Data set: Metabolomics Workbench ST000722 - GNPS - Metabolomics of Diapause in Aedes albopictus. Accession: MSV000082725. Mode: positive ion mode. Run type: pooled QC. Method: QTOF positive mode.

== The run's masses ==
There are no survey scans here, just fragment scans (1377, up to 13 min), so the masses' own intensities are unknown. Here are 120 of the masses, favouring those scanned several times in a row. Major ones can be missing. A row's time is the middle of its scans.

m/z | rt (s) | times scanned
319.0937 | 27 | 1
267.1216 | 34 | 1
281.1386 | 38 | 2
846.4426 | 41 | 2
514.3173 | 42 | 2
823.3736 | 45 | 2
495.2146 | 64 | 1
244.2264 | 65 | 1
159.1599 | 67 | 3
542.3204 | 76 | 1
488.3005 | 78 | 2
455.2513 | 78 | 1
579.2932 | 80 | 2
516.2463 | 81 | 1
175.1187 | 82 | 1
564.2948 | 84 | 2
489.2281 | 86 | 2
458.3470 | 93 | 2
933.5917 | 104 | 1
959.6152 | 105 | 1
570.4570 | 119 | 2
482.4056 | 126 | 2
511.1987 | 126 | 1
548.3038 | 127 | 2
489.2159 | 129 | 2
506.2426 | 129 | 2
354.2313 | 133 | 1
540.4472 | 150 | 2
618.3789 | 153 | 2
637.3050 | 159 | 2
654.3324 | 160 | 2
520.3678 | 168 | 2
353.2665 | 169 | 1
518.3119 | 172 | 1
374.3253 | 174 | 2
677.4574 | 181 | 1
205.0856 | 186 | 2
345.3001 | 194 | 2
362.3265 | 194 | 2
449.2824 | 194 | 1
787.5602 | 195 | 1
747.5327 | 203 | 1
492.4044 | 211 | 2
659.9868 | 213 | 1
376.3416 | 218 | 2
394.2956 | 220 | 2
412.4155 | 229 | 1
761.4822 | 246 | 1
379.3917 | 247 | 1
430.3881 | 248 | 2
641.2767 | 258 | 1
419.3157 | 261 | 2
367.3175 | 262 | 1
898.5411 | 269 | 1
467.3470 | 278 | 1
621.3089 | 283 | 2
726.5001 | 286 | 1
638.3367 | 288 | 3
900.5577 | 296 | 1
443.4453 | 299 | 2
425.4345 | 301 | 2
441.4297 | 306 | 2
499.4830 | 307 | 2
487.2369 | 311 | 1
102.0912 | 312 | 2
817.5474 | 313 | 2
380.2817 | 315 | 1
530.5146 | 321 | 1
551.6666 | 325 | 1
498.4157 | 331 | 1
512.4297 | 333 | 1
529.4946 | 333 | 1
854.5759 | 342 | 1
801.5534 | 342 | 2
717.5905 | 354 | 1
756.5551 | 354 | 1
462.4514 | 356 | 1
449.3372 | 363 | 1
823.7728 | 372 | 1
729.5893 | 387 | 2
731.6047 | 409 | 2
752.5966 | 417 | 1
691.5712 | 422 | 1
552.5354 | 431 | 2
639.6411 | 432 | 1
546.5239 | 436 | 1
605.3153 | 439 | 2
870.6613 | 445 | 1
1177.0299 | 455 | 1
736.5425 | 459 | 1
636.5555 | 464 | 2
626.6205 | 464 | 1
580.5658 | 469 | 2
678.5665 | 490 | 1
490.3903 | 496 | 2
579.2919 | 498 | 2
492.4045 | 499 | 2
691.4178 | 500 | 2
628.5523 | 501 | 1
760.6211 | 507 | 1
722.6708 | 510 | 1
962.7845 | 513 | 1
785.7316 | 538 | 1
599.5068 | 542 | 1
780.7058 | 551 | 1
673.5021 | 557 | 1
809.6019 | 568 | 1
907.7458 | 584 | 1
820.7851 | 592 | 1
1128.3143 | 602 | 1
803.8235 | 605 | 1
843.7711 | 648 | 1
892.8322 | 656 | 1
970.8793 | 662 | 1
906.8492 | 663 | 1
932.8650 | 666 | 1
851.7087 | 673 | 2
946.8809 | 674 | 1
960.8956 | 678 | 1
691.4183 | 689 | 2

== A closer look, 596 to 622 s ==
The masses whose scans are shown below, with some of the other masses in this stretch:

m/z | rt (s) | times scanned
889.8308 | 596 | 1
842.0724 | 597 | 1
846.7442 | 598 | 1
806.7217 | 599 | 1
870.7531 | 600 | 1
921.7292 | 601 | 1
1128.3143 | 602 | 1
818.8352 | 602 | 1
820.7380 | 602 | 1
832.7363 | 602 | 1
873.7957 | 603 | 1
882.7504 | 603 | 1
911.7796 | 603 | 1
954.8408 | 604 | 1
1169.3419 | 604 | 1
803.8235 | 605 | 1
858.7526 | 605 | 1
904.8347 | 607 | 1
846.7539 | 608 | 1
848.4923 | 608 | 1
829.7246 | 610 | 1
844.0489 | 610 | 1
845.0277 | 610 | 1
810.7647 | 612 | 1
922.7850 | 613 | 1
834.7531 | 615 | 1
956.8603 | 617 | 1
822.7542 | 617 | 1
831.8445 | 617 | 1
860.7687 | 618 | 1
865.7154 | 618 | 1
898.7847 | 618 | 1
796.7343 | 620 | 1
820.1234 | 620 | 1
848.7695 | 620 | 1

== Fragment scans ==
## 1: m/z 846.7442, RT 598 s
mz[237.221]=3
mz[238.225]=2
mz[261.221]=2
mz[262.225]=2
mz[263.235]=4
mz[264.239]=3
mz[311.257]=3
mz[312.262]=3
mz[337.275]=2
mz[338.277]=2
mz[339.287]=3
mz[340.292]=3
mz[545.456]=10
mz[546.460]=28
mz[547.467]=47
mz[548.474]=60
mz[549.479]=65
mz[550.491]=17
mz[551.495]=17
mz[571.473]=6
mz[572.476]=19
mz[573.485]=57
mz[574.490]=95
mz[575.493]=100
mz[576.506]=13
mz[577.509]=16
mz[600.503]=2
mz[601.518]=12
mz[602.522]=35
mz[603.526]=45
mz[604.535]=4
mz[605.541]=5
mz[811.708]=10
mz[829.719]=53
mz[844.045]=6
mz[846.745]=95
Ion formula C53H98NO6+; adduct and structure open. The selected precursor is its M+2 isotope peak.

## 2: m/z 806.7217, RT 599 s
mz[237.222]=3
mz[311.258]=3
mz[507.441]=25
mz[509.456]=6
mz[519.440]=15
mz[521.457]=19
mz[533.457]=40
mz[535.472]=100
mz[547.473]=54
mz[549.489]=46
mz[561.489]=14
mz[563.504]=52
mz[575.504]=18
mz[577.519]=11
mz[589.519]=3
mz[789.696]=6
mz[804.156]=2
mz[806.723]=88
Lipid: TG 47:2 (C50H92O6, [M+NH4]+).
Fragment ions:
- 806.723: precursor
- 789.696: C50H93O6+
- 577.519: C37H69O4+
- 575.504: C37H67O4+
- 563.504: C36H67O4+
- 561.489: C36H65O4+
- 549.489: C35H65O4+
- 547.473: C35H63O4+
- 535.472: C34H63O4+
- 533.457: C34H61O4+
- 521.457: C33H61O4+
- 519.440: C33H59O4+
- 509.456: C32H61O4+
- 507.441: C32H59O4+

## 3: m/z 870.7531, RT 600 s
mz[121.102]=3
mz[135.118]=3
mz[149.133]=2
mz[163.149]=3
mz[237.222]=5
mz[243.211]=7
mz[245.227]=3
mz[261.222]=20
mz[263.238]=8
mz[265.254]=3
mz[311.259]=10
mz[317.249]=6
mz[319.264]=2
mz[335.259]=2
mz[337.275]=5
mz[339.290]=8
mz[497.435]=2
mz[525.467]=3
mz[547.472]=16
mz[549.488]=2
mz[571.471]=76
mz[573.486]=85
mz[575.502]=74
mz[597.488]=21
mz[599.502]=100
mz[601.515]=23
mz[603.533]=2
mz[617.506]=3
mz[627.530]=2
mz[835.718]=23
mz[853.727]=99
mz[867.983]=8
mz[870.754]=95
Lipid: TG 52:5 (C55H96O6, [M+NH4]+). Sum composition; the individual chains are not resolved.
Fragment ions:
- 870.754: precursor
- 853.727: C55H97O6+
- 835.718: C55H95O5+
- 599.502: C39H67O4+
- 597.488: C39H65O4+
- 575.502: C37H67O4+
- 573.486: C37H65O4+
- 571.471: C37H63O4+
- 547.472: C35H63O4+
- 339.290: C21H39O3+
- 337.275: C21H37O3+
- 317.249: C21H33O2+
- 311.259: C19H35O3+
- 263.238: C18H31O+
- 261.222: C18H29O+
- 243.211: C18H27+
- 237.222: C16H29O+

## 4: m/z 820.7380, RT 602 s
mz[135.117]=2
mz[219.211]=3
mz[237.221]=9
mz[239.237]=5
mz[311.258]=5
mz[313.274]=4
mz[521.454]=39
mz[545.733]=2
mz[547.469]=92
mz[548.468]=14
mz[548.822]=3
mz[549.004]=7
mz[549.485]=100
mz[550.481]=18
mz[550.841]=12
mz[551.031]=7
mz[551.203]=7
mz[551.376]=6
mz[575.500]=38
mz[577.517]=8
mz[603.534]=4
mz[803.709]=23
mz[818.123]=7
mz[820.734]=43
triacylglycerol; TG 48:2; C51H94O6; [M+NH4]+.
Fragment ions:
- 820.734: precursor
- 803.709: C51H95O6+
- 577.517: C37H69O4+
- 575.500: C37H67O4+
- 550.481: C34H64NO4+
- 549.485: C35H65O4+
- 548.468: C34H62NO4+
- 547.469: C35H63O4+
- 521.454: C33H61O4+
- 313.274: C19H37O3+
- 311.258: C19H35O3+
- 239.237: C16H31O+
- 237.221: C16H29O+

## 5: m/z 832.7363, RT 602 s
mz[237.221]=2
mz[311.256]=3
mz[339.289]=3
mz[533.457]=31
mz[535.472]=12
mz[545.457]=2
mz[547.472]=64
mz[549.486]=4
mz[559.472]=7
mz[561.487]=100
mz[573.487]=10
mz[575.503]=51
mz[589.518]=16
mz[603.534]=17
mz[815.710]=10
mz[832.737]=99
triacylglycerol; TG 49:3; C52H94O6; [M+NH4]+. Only the total of carbons and double bonds is known.
Fragment ions:
- 832.737: precursor
- 815.710: C52H95O6+
- 603.534: C39H71O4+
- 589.518: C38H69O4+
- 575.503: C37H67O4+
- 573.487: C37H65O4+
- 561.487: C36H65O4+
- 559.472: C36H63O4+
- 547.472: C35H63O4+
- 535.472: C34H63O4+
- 533.457: C34H61O4+

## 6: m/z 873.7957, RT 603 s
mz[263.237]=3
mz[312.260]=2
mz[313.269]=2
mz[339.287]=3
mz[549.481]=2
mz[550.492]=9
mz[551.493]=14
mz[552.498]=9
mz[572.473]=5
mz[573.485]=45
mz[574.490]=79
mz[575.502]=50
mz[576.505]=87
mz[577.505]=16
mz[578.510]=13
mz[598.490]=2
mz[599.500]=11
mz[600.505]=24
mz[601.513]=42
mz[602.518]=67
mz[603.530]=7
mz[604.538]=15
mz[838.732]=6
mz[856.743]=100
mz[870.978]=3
Best ion formula, uncertain: C56H105O6+.

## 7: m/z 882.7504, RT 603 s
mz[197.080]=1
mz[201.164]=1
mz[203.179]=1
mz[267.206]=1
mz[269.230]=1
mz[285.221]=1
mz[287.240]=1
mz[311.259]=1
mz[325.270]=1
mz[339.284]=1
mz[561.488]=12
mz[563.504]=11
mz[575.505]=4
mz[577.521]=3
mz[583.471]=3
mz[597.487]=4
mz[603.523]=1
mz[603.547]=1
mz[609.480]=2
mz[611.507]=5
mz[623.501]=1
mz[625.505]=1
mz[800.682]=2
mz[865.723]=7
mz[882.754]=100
triacylglycerol; TG 53:6; C56H96O6; [M+NH4]+. Sum composition; the individual chains are not resolved.
Fragment ions:
- 882.754: precursor
- 865.723: C56H97O6+
- 625.505: C40H67NO4+•
- 623.501: C41H67O4+
- 603.547: C43H71O+
- 597.487: C39H65O4+
- 583.471: C38H63O4+
- 577.521: C37H69O4+
- 575.505: C37H67O4+
- 563.504: C36H67O4+
- 561.488: C36H65O4+
- 311.259: C19H35O3+
- 285.221: C20H29O+
- 203.179: C15H23+
- 201.164: C15H21+
- 197.080: C10H13O4+

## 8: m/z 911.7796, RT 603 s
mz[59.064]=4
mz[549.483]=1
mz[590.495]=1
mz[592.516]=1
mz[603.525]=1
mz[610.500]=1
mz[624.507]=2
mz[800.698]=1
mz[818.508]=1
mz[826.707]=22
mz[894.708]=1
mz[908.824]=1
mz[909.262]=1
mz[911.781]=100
Ion formula C57H103N2O6+; adduct and structure open. This ion alone may not settle the call. Confidence 0.97.
Fragment ions:
- 911.781: precursor
- 826.707: C56H92NO3+

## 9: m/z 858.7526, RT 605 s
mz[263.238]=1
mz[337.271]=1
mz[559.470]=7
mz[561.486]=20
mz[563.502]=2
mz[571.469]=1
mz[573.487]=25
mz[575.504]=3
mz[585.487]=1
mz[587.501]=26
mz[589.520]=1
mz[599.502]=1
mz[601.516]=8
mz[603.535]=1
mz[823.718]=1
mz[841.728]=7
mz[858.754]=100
Level 3: TG 51:4 | C54H96O6 | [M+NH4]+.
Fragment ions:
- 858.754: precursor
- 841.728: C54H97O6+
- 601.516: C39H69O4+
- 599.502: C39H67O4+
- 587.501: C38H67O4+
- 585.487: C38H65O4+
- 575.504: C37H67O4+
- 573.487: C37H65O4+
- 571.469: C37H63O4+
- 563.502: C36H67O4+
- 561.486: C36H65O4+
- 559.470: C36H63O4+

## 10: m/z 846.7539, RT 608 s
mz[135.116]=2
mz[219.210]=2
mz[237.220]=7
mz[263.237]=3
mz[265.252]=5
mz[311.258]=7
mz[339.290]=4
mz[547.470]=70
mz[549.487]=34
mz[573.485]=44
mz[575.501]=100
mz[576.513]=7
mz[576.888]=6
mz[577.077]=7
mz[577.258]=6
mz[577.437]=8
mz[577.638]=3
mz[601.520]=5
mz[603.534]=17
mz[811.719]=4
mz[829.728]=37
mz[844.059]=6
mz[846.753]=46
Lipid: TG 50:3 (C53H96O6, [M+NH4]+). Only the total of carbons and double bonds is known.
Fragment ions:
- 846.753: precursor
- 829.728: C53H97O6+
- 603.534: C39H71O4+
- 601.520: C39H69O4+
- 575.501: C37H67O4+
- 573.485: C37H65O4+
- 549.487: C35H65O4+
- 547.470: C35H63O4+
- 311.258: C19H35O3+
- 265.252: C18H33O+
- 237.220: C16H29O+

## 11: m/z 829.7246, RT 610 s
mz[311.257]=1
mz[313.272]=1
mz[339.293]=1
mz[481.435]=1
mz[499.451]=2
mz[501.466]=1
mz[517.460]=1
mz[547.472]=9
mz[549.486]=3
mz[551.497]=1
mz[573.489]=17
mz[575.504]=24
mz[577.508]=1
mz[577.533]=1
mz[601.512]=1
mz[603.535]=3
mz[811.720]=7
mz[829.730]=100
Appears at about the same time as scan 10, and together they fit one molecule, C53H96O6, as [M+NH4]+ there and [M+H]+ here. So this ion is probably C53H97O6+.
Fragment ions:
- 829.730: precursor
- 811.720: C53H95O5+
- 603.535: C39H71O4+
- 575.504: C37H67O4+
- 573.489: C37H65O4+
- 549.486: C35H65O4+
- 547.472: C35H63O4+
- 517.460: C34H61O3+
- 499.451: C34H59O2+
- 313.272: C19H37O3+

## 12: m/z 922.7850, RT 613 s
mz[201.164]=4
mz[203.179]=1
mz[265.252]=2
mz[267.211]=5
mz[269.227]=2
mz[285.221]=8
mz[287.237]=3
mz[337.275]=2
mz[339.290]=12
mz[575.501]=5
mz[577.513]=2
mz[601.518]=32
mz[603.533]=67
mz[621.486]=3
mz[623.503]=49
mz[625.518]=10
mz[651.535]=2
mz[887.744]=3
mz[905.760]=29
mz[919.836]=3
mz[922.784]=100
Lipid: TG 56:7 (C59H100O6, [M+NH4]+). Sum composition; the individual chains are not resolved.
Fragment ions:
- 922.784: precursor
- 905.760: C59H101O6+
- 887.744: C59H99O5+
- 625.518: C41H69O4+
- 623.503: C41H67O4+
- 603.533: C39H71O4+
- 601.518: C39H69O4+
- 575.501: C37H67O4+
- 339.290: C21H39O3+
- 285.221: C20H29O+
- 267.211: C20H27+
- 201.164: C15H21+

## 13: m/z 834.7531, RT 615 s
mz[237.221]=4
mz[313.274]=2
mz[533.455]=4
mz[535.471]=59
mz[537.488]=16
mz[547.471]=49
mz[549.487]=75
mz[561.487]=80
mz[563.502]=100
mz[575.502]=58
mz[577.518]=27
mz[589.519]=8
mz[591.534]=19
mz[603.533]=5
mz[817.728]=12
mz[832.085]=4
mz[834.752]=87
Lipid: TG 49:2 (C52H96O6, [M+NH4]+). Only the total of carbons and double bonds is known.
Fragment ions:
- 834.752: precursor
- 817.728: C52H97O6+
- 603.533: C39H71O4+
- 591.534: C38H71O4+
- 589.519: C38H69O4+
- 577.518: C37H69O4+
- 575.502: C37H67O4+
- 563.502: C36H67O4+
- 561.487: C36H65O4+
- 549.487: C35H65O4+
- 547.471: C35H63O4+
- 537.488: C34H65O4+
- 535.471: C34H63O4+

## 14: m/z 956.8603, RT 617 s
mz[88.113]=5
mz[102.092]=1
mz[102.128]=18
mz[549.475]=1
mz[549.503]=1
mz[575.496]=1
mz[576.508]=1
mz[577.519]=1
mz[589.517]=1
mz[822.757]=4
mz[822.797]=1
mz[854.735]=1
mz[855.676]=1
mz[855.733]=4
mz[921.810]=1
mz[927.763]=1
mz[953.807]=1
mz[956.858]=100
Best ion formula, uncertain: C61H114NO6+. Confidence 0.64.
Fragment ions:
- 956.858: precursor
- 822.757: C51H100NO6+
- 589.517: C38H69O4+
- 577.519: C37H69O4+

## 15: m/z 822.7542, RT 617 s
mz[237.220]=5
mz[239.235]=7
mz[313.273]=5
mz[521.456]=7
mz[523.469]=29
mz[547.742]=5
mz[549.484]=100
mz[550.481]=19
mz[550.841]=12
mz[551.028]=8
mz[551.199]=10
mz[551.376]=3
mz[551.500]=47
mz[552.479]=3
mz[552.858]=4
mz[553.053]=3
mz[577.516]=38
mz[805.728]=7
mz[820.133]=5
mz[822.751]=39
triacylglycerol; TG 48:1; C51H96O6; [M+NH4]+. Sum composition; the individual chains are not resolved.
Fragment ions:
- 822.751: precursor
- 805.728: C51H97O6+
- 577.516: C37H69O4+
- 551.500: C35H67O4+
- 550.481: C34H64NO4+
- 549.484: C35H65O4+
- 523.469: C33H63O4+
- 521.456: C33H61O4+
- 313.273: C19H37O3+
- 239.235: C16H31O+
- 237.220: C16H29O+

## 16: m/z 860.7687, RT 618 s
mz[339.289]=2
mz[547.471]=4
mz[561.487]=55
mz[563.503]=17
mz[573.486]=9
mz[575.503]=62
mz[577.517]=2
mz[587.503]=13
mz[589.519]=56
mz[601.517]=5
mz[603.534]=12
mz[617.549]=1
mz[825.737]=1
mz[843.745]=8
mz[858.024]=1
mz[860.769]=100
Level 3: TG 51:3 | C54H98O6 | [M+NH4]+. Only the total of carbons and double bonds is known.
Fragment ions:
- 860.769: precursor
- 843.745: C54H99O6+
- 603.534: C39H71O4+
- 601.517: C39H69O4+
- 589.519: C38H69O4+
- 587.503: C38H67O4+
- 575.503: C37H67O4+
- 573.486: C37H65O4+
- 563.503: C36H67O4+
- 561.487: C36H65O4+
- 547.471: C35H63O4+

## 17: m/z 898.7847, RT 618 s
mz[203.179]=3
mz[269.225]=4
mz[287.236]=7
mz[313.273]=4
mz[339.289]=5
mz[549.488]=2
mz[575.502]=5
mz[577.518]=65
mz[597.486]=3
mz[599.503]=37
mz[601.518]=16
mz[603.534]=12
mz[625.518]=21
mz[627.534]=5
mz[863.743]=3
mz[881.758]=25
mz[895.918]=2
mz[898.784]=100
[M+NH4]+ of TG 54:5, C57H100O6 (rule-based lipid annotation).
Fragment ions:
- 898.784: precursor
- 881.758: C57H101O6+
- 863.743: C57H99O5+
- 627.534: C41H71O4+
- 625.518: C41H69O4+
- 603.534: C39H71O4+
- 601.518: C39H69O4+
- 599.503: C39H67O4+
- 597.486: C39H65O4+
- 577.518: C37H69O4+
- 575.502: C37H67O4+
- 339.289: C21H39O3+
- 313.273: C19H37O3+
- 287.236: C20H31O+
- 269.225: C20H29+
- 203.179: C15H23+

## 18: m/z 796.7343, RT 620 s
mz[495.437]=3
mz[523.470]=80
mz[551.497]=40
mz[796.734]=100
Ion C49H98NO6+, likely [M+NH4]+ of C49H94O6; structure open. Confidence 0.81. Class: Glycerolipids. This scan alone may not settle the call.
Fragment ions:
- 796.734: precursor
- 523.470: C33H63O4+

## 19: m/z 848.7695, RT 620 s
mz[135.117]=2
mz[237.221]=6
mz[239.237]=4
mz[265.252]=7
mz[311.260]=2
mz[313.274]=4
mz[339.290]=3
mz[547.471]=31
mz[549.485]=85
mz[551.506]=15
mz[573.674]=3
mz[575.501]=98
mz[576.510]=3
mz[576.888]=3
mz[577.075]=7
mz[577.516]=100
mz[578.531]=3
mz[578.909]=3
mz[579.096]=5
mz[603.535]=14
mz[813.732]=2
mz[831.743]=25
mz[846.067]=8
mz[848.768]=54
Lipid: TG 50:2 (C53H98O6, [M+NH4]+).
Fragment ions:
- 848.768: precursor
- 831.743: C53H99O6+
- 603.535: C39H71O4+
- 577.516: C37H69O4+
- 575.501: C37H67O4+
- 551.506: C35H67O4+
- 549.485: C35H65O4+
- 547.471: C35H63O4+
- 313.274: C19H37O3+
- 265.252: C18H33O+
- 239.237: C16H31O+
- 237.221: C16H29O+

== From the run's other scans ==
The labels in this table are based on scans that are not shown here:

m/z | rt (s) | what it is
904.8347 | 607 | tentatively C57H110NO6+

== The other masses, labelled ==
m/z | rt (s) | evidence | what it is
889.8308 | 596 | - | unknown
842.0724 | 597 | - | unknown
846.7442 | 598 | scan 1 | perhaps an isotope peak of C53H98NO6+
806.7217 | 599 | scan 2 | TG 47:2, C50H92O6 [M+NH4]+
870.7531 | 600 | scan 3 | TG 52:5, C55H96O6 [M+NH4]+
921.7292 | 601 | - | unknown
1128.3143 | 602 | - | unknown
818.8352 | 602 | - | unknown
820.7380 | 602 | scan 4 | TG 48:2, C51H94O6 [M+NH4]+
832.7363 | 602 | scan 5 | TG 49:3, C52H94O6 [M+NH4]+
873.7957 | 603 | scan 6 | tentatively C56H105O6+
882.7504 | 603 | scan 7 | TG 53:6, C56H96O6 [M+NH4]+
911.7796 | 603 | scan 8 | probably C57H103N2O6+
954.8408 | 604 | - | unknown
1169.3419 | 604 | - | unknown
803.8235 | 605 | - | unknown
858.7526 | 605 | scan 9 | TG 51:4, C54H96O6 [M+NH4]+
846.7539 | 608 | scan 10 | TG 50:3, C53H96O6 [M+NH4]+
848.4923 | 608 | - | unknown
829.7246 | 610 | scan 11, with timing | probably [M+H]+ of the molecule that gives 846.7539 (TG 50:3)
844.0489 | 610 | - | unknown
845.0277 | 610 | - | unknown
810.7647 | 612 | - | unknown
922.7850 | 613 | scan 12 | TG 56:7, C59H100O6 [M+NH4]+
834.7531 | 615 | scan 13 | TG 49:2, C52H96O6 [M+NH4]+
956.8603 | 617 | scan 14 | tentatively C61H114NO6+
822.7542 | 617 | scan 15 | TG 48:1, C51H96O6 [M+NH4]+
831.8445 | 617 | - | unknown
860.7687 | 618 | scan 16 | TG 51:3, C54H98O6 [M+NH4]+
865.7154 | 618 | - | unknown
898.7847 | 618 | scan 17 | TG 54:5, C57H100O6 [M+NH4]+
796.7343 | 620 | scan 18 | probably C49H94O6 [M+NH4]+
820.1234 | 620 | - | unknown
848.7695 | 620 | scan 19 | TG 50:2, C53H98O6 [M+NH4]+

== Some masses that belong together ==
- At 608 s, 2 masses probably come from one molecule, TG 50:3 (C53H96O6): 846.7539 [M+NH4]+ and 829.7246 [M+H]+.